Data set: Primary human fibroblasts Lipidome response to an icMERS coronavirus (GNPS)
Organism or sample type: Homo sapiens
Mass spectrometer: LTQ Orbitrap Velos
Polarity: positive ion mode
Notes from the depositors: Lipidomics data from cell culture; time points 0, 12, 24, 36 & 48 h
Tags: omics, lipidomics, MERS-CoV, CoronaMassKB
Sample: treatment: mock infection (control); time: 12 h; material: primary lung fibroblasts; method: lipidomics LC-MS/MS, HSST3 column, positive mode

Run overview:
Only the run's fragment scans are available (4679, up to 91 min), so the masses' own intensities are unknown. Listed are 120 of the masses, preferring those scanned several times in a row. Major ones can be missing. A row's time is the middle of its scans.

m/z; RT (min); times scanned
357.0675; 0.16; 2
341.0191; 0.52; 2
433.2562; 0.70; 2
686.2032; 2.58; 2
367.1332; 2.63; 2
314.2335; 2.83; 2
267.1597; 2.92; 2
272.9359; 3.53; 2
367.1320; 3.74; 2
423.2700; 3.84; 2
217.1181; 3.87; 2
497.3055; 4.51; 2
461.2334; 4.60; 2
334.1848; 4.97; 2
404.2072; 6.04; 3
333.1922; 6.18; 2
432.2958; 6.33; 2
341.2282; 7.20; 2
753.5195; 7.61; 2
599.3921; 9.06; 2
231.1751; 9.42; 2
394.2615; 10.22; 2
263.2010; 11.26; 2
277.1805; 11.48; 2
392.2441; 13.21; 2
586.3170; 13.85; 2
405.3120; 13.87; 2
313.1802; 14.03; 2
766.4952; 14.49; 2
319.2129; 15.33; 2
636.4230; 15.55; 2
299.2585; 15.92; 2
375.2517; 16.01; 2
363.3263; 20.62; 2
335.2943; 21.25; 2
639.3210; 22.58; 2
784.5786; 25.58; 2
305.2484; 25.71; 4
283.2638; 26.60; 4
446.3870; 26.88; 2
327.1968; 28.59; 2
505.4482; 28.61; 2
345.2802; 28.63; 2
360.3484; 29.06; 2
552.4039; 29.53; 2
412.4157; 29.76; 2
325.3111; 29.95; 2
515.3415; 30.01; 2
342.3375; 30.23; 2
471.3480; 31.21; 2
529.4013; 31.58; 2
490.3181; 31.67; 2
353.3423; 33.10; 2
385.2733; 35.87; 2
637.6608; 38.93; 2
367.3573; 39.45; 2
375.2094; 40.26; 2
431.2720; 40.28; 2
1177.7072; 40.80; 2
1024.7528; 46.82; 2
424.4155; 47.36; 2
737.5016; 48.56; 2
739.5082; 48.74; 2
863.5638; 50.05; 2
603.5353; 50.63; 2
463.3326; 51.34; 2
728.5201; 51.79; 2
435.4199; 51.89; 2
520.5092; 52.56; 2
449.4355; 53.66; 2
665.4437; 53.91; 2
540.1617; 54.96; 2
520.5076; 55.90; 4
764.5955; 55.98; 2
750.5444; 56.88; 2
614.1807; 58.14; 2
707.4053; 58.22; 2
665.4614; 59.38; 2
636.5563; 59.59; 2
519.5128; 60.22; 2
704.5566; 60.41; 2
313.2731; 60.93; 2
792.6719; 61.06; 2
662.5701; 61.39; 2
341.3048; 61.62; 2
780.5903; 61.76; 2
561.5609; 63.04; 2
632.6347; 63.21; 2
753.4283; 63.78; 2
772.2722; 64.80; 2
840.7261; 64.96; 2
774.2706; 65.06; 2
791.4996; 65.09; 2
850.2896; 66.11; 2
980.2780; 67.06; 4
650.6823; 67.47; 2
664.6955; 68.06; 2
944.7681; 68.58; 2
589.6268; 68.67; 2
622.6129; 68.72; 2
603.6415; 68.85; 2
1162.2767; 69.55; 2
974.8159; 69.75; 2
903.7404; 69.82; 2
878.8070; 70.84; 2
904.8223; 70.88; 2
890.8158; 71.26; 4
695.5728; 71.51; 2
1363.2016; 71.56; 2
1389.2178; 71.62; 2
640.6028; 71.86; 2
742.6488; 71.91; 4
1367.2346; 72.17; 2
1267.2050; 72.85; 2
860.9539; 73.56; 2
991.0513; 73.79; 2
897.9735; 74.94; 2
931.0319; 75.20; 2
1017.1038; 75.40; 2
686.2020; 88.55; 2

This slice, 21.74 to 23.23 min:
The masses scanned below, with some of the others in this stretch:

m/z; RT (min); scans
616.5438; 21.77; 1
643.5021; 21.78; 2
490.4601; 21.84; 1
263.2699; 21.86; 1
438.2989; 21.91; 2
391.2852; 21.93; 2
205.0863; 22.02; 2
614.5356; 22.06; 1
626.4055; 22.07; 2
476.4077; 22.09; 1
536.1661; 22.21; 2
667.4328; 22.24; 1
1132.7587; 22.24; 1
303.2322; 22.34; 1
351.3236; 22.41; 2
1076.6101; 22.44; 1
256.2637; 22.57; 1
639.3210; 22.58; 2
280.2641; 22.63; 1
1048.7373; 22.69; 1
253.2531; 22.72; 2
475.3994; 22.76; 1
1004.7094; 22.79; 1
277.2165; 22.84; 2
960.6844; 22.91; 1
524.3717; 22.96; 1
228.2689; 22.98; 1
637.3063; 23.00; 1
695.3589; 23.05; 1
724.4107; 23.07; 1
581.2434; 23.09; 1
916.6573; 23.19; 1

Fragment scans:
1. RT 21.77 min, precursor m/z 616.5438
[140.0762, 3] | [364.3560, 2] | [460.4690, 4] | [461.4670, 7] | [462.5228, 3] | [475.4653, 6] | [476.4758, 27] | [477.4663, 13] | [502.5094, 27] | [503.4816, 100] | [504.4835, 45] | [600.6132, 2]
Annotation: Reads as inorganic or metal-containing ion. This scan alone may not settle the call.

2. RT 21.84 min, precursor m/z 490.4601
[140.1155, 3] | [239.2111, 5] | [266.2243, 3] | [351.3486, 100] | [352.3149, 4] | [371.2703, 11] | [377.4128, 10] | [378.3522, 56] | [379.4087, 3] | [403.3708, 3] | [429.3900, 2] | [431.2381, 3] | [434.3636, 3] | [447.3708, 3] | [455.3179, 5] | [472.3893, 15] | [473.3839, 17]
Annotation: C28H56N7+; most likely C28H55N7 as [M+H]+. No structure assigned. This scan alone may not settle the call.
Peak assignments:
m/z 351.3486 C21H43N4+

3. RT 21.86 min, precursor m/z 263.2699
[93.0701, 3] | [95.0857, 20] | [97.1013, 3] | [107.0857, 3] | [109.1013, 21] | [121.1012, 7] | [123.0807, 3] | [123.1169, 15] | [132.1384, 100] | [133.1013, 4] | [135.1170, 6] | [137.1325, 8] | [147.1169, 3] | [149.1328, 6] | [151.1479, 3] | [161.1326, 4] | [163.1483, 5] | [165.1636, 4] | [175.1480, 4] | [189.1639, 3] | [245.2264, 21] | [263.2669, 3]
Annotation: Ion formula probably C14H35N2O2+. The call may need more than this one scan.
Peak assignments:
m/z 95.0857 C7H11+
m/z 109.1013 C8H13+
m/z 121.1012 C9H13+
m/z 123.1169 C9H15+
m/z 132.1384 C7H18NO+
m/z 135.1170 C10H15+
m/z 137.1325 C10H17+
m/z 263.2669 C14H35N2O2+ precursor

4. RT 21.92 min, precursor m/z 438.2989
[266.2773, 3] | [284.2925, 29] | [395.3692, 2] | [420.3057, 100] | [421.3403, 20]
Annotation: Composition C21H45NO6P+; not identified further. This scan alone may not settle the call. Much of the strong signal is not assigned to this ion.

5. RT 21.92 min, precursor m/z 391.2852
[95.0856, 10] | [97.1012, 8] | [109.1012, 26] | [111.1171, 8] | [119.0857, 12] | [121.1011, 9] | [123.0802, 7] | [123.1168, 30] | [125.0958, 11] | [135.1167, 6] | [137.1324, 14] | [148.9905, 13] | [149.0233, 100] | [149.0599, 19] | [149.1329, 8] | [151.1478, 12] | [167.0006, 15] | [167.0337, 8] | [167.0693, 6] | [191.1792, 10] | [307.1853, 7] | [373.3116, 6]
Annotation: C24H39O4+; most likely C24H38O4 as [M+H]+. No structure assigned.
Peak assignments:
m/z 95.0856 C7H11+
m/z 97.1012 C7H13+
m/z 109.1012 C8H13+
m/z 111.1171 C8H15+
m/z 119.0857 C9H11+
m/z 121.1011 C9H13+
m/z 123.0802 C8H11O+
m/z 123.1168 C9H15+
m/z 125.0958 C8H13O+
m/z 135.1167 C10H15+
m/z 137.1324 C10H17+
m/z 149.0233 C8H5O3+
m/z 149.0599 C9H9O2+
m/z 149.1329 C11H17+
m/z 151.1478 C11H19+
m/z 167.0337 C8H7O4+
m/z 167.0693 C9H11O3+
m/z 191.1792 C14H23+

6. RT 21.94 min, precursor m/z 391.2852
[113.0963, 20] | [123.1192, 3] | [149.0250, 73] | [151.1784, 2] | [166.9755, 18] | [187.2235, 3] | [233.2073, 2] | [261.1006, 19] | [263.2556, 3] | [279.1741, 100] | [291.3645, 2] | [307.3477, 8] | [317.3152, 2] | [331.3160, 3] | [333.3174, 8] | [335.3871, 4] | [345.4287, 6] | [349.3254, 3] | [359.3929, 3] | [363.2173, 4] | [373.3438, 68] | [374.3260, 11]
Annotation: Ion formula probably C24H39O4+. Much of the strong signal is not assigned to this ion.

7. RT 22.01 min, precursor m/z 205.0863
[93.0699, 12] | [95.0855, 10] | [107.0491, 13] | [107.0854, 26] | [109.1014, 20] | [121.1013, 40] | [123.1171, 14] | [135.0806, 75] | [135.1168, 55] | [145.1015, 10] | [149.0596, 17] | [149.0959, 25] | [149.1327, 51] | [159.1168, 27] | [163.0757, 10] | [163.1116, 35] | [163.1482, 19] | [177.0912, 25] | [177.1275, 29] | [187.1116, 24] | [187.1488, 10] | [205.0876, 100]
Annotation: Composition C12H13O3+; not identified further.

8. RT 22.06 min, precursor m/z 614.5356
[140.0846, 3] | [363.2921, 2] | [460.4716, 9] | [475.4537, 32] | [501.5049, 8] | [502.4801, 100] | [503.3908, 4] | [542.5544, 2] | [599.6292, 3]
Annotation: Ion formula probably C36H72NO6+. This scan alone may not settle the call.
Peak assignments:
m/z 501.5049 C35H65O+
m/z 502.4801 C30H64NO4+

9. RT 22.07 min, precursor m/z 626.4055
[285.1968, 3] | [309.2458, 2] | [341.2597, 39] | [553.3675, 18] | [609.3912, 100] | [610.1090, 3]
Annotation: Composition C37H56NO7+; not identified further. This scan alone may not settle the call. Much of the strong signal is not assigned to this ion.

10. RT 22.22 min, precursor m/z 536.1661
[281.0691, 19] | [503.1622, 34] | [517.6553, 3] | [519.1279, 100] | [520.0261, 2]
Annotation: Reads as siloxane background ion. This scan alone may not settle the call.

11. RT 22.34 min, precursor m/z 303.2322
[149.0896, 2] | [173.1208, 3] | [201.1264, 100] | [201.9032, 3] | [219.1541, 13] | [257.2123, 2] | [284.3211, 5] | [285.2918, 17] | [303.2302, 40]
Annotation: Ion formula probably C20H31O2+.
Peak assignments:
m/z 201.1264 C14H17O+
m/z 303.2302 C20H31O2+ precursor

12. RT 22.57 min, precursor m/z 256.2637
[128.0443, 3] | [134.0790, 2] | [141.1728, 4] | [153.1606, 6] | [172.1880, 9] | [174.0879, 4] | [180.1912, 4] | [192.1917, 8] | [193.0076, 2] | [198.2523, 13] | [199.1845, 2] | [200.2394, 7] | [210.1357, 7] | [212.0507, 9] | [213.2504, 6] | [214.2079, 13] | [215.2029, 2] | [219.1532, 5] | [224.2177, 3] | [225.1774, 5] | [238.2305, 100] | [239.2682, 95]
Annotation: Composition C16H34NO+; not identified further.

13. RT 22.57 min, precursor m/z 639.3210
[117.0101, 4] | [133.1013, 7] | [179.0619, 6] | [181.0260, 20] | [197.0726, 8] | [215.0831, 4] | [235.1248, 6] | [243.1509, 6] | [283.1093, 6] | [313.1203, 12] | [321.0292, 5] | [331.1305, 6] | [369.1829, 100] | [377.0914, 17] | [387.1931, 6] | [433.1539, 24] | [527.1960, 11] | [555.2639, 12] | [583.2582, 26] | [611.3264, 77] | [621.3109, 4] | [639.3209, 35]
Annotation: Formula candidates: C33H53O8P2+, score 0.57. Top candidate: [M+H]+ of C33H52O8P2. Assuming C33H53O8P2+: assigned product ions: 621.3109 C33H51O7P2+, 611.3264 C32H53O7P2+, 583.2582 C29H45O8P2+, 555.2639 C28H45O7P2+, 527.1960 C25H37O8P2+, 433.1539 C19H31O7P2+, 377.0914 C15H23O7P2+, 369.1829 C19H30O5P+, 283.1093 C14H20O4P+, 215.0831 C10H16O3P+, 181.0260 C5H10O5P+, 133.1013 C10H13+. Precursor loses CO to 611.3264, C4H8 to 583.2582.

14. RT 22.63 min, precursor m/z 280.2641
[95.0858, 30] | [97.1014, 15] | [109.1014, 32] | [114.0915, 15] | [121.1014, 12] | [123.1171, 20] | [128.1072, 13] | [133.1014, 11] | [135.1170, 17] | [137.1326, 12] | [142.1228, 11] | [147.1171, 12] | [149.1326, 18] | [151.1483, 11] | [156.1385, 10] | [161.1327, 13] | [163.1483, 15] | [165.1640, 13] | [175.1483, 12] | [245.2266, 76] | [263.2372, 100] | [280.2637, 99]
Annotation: A weak lead: FA 18:2 amide, C18H33NO, [M+H]+.
Peak assignments:
m/z 95.0858 C7H11+
m/z 97.1014 C7H13+
m/z 109.1014 C8H13+
m/z 114.0915 C6H12NO+
m/z 121.1014 C9H13+
m/z 123.1171 C9H15+
m/z 128.1072 C7H14NO+
m/z 133.1014 C10H13+
m/z 135.1170 C10H15+
m/z 137.1326 C10H17+
m/z 142.1228 C8H16NO+
m/z 147.1171 C11H15+
m/z 149.1326 C11H17+
m/z 151.1483 C11H19+
m/z 156.1385 C9H18NO+
m/z 163.1483 C12H19+
m/z 165.1640 C12H21+
m/z 245.2266 C18H29+ loss of H2O + NH3
m/z 263.2372 C18H31O+ loss of NH3
m/z 280.2637 C18H34NO+ precursor

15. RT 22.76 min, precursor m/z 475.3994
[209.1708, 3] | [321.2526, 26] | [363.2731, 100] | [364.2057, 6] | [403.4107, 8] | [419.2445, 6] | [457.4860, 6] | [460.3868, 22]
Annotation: Formula candidates: C28H51N4O2+, score 0.19.

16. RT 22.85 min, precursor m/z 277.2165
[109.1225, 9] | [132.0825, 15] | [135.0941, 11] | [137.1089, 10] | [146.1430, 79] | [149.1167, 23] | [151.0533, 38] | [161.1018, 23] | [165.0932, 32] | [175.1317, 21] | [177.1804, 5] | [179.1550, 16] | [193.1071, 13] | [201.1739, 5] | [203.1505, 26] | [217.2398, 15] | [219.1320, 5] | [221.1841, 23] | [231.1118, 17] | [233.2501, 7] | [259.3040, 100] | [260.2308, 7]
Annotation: Composition C18H29O2+; not identified further. This scan alone may not settle the call. Much of the strong signal is not assigned to this ion.

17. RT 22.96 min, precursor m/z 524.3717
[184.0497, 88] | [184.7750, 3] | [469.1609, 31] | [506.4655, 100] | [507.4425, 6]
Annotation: Ion formula probably C26H55NO7P+. Much of the strong signal is not assigned to this ion.

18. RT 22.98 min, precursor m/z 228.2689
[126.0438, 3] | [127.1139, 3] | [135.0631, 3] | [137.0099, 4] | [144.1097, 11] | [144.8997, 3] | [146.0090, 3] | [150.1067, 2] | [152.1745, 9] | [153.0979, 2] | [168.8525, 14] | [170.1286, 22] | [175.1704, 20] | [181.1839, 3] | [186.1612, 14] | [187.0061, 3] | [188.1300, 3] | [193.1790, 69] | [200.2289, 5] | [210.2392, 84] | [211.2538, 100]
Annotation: Ion formula probably C15H34N+. Much of the strong signal is not assigned to this ion.

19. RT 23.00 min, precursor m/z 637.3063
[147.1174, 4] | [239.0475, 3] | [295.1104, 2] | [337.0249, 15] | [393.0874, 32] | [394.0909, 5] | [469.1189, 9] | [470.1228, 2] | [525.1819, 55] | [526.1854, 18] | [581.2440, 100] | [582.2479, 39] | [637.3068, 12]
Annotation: Ion formula probably C33H51O8P2+.
Chance of each structure for C33H50O8P2 [M+H]+:
0.29 CC(C)(C)c1ccc(OP2(=O)OCC3(CO2)COP(=O)(Oc2ccc(C(C)(C)C)cc2C(C)(C)C)OC3)c(C(C)(C)C)c1
0.71 something else
Peak assignments:
m/z 393.0874 C15H23O8P2+
m/z 469.1189 C21H27O8P2+
m/z 525.1819 C25H35O8P2+
m/z 581.2440 C29H43O8P2+ loss of C4H8
m/z 637.3068 C33H51O8P2+ precursor

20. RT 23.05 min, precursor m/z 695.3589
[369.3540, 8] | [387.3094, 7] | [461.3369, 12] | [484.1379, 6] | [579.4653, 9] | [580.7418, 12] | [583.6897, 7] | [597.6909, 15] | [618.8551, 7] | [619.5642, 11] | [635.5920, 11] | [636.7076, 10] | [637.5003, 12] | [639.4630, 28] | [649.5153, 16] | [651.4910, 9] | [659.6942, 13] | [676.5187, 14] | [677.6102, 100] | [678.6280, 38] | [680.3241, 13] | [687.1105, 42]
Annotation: Ion formula probably C35H57N2O8P2+. Another ion of the same compound would help confirm this. Much of the strong signal is not assigned to this ion.

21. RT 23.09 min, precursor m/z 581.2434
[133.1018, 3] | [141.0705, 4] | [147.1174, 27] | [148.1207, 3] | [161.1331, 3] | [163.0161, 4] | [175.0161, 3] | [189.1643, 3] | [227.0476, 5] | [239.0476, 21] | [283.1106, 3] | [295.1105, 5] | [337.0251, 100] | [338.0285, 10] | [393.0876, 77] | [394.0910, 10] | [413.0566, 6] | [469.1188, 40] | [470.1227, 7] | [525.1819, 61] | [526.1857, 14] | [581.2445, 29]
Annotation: Precursor loses C4H8 to 525.1819. By mass alone: 147.1174 C11H15+.

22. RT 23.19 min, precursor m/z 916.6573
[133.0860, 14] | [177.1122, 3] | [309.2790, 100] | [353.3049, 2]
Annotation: Likely CCCCCCCCC=CCCCCCCCC(=O)OCCOCCOCCOCCOCCOCCOCCOCCOCCOCCOCCOCCOCCOCCO or a close isomer (C46H90O16, [M+NH4]+). This scan alone may not settle the call.
Peak assignments:
m/z 133.0860 C6H13O3+
m/z 309.2790 C20H37O2+

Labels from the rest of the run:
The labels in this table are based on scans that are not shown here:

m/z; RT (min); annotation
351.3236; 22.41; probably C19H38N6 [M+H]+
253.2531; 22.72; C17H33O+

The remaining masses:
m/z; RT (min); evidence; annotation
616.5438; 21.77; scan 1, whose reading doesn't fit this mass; unknown
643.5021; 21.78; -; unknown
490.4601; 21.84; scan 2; probably C28H55N7 [M+H]+
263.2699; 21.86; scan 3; tentatively C14H35N2O2+
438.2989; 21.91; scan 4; probably C21H45NO6P+ (the spectrum may be mixed)
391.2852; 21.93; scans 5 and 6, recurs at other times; probably C24H38O4 [M+H]+ (perhaps background, or a peak's tail)
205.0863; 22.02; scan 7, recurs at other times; probably C12H13O3+ (perhaps background, or a peak's tail)
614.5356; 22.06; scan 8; tentatively C36H72NO6+
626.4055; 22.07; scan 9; probably C37H56NO7+ (the spectrum may be mixed)
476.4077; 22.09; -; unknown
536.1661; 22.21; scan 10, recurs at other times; probably a siloxane background ion (perhaps background, or a peak's tail)
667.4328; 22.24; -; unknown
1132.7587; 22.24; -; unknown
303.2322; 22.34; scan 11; tentatively C20H31O2+
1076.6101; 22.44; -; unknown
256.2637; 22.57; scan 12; probably C16H34NO+
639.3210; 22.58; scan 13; unknown
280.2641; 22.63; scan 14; tentatively FA 18:2 amide, C18H33NO [M+H]+
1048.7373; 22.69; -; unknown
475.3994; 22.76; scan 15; unknown
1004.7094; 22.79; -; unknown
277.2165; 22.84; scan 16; probably C18H29O2+ (the spectrum may be mixed)
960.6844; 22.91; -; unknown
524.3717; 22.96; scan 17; tentatively C26H55NO7P+ (the spectrum may be mixed)
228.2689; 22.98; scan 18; tentatively C15H34N+ (the spectrum may be mixed)
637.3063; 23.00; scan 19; tentatively C33H51O8P2+
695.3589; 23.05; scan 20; tentatively C35H57N2O8P2+ (the spectrum may be mixed)
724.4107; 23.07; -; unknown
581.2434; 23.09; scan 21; unknown
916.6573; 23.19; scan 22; likely CCCCCCCCC=CCCCCCCCC(=O)OCCOCCOCCOCCOCCOCCOCCOCCOCCOCCOCCOCCOCCOCCO or an isomer, C46H90O16 [M+NH4]+, usually a lab contaminant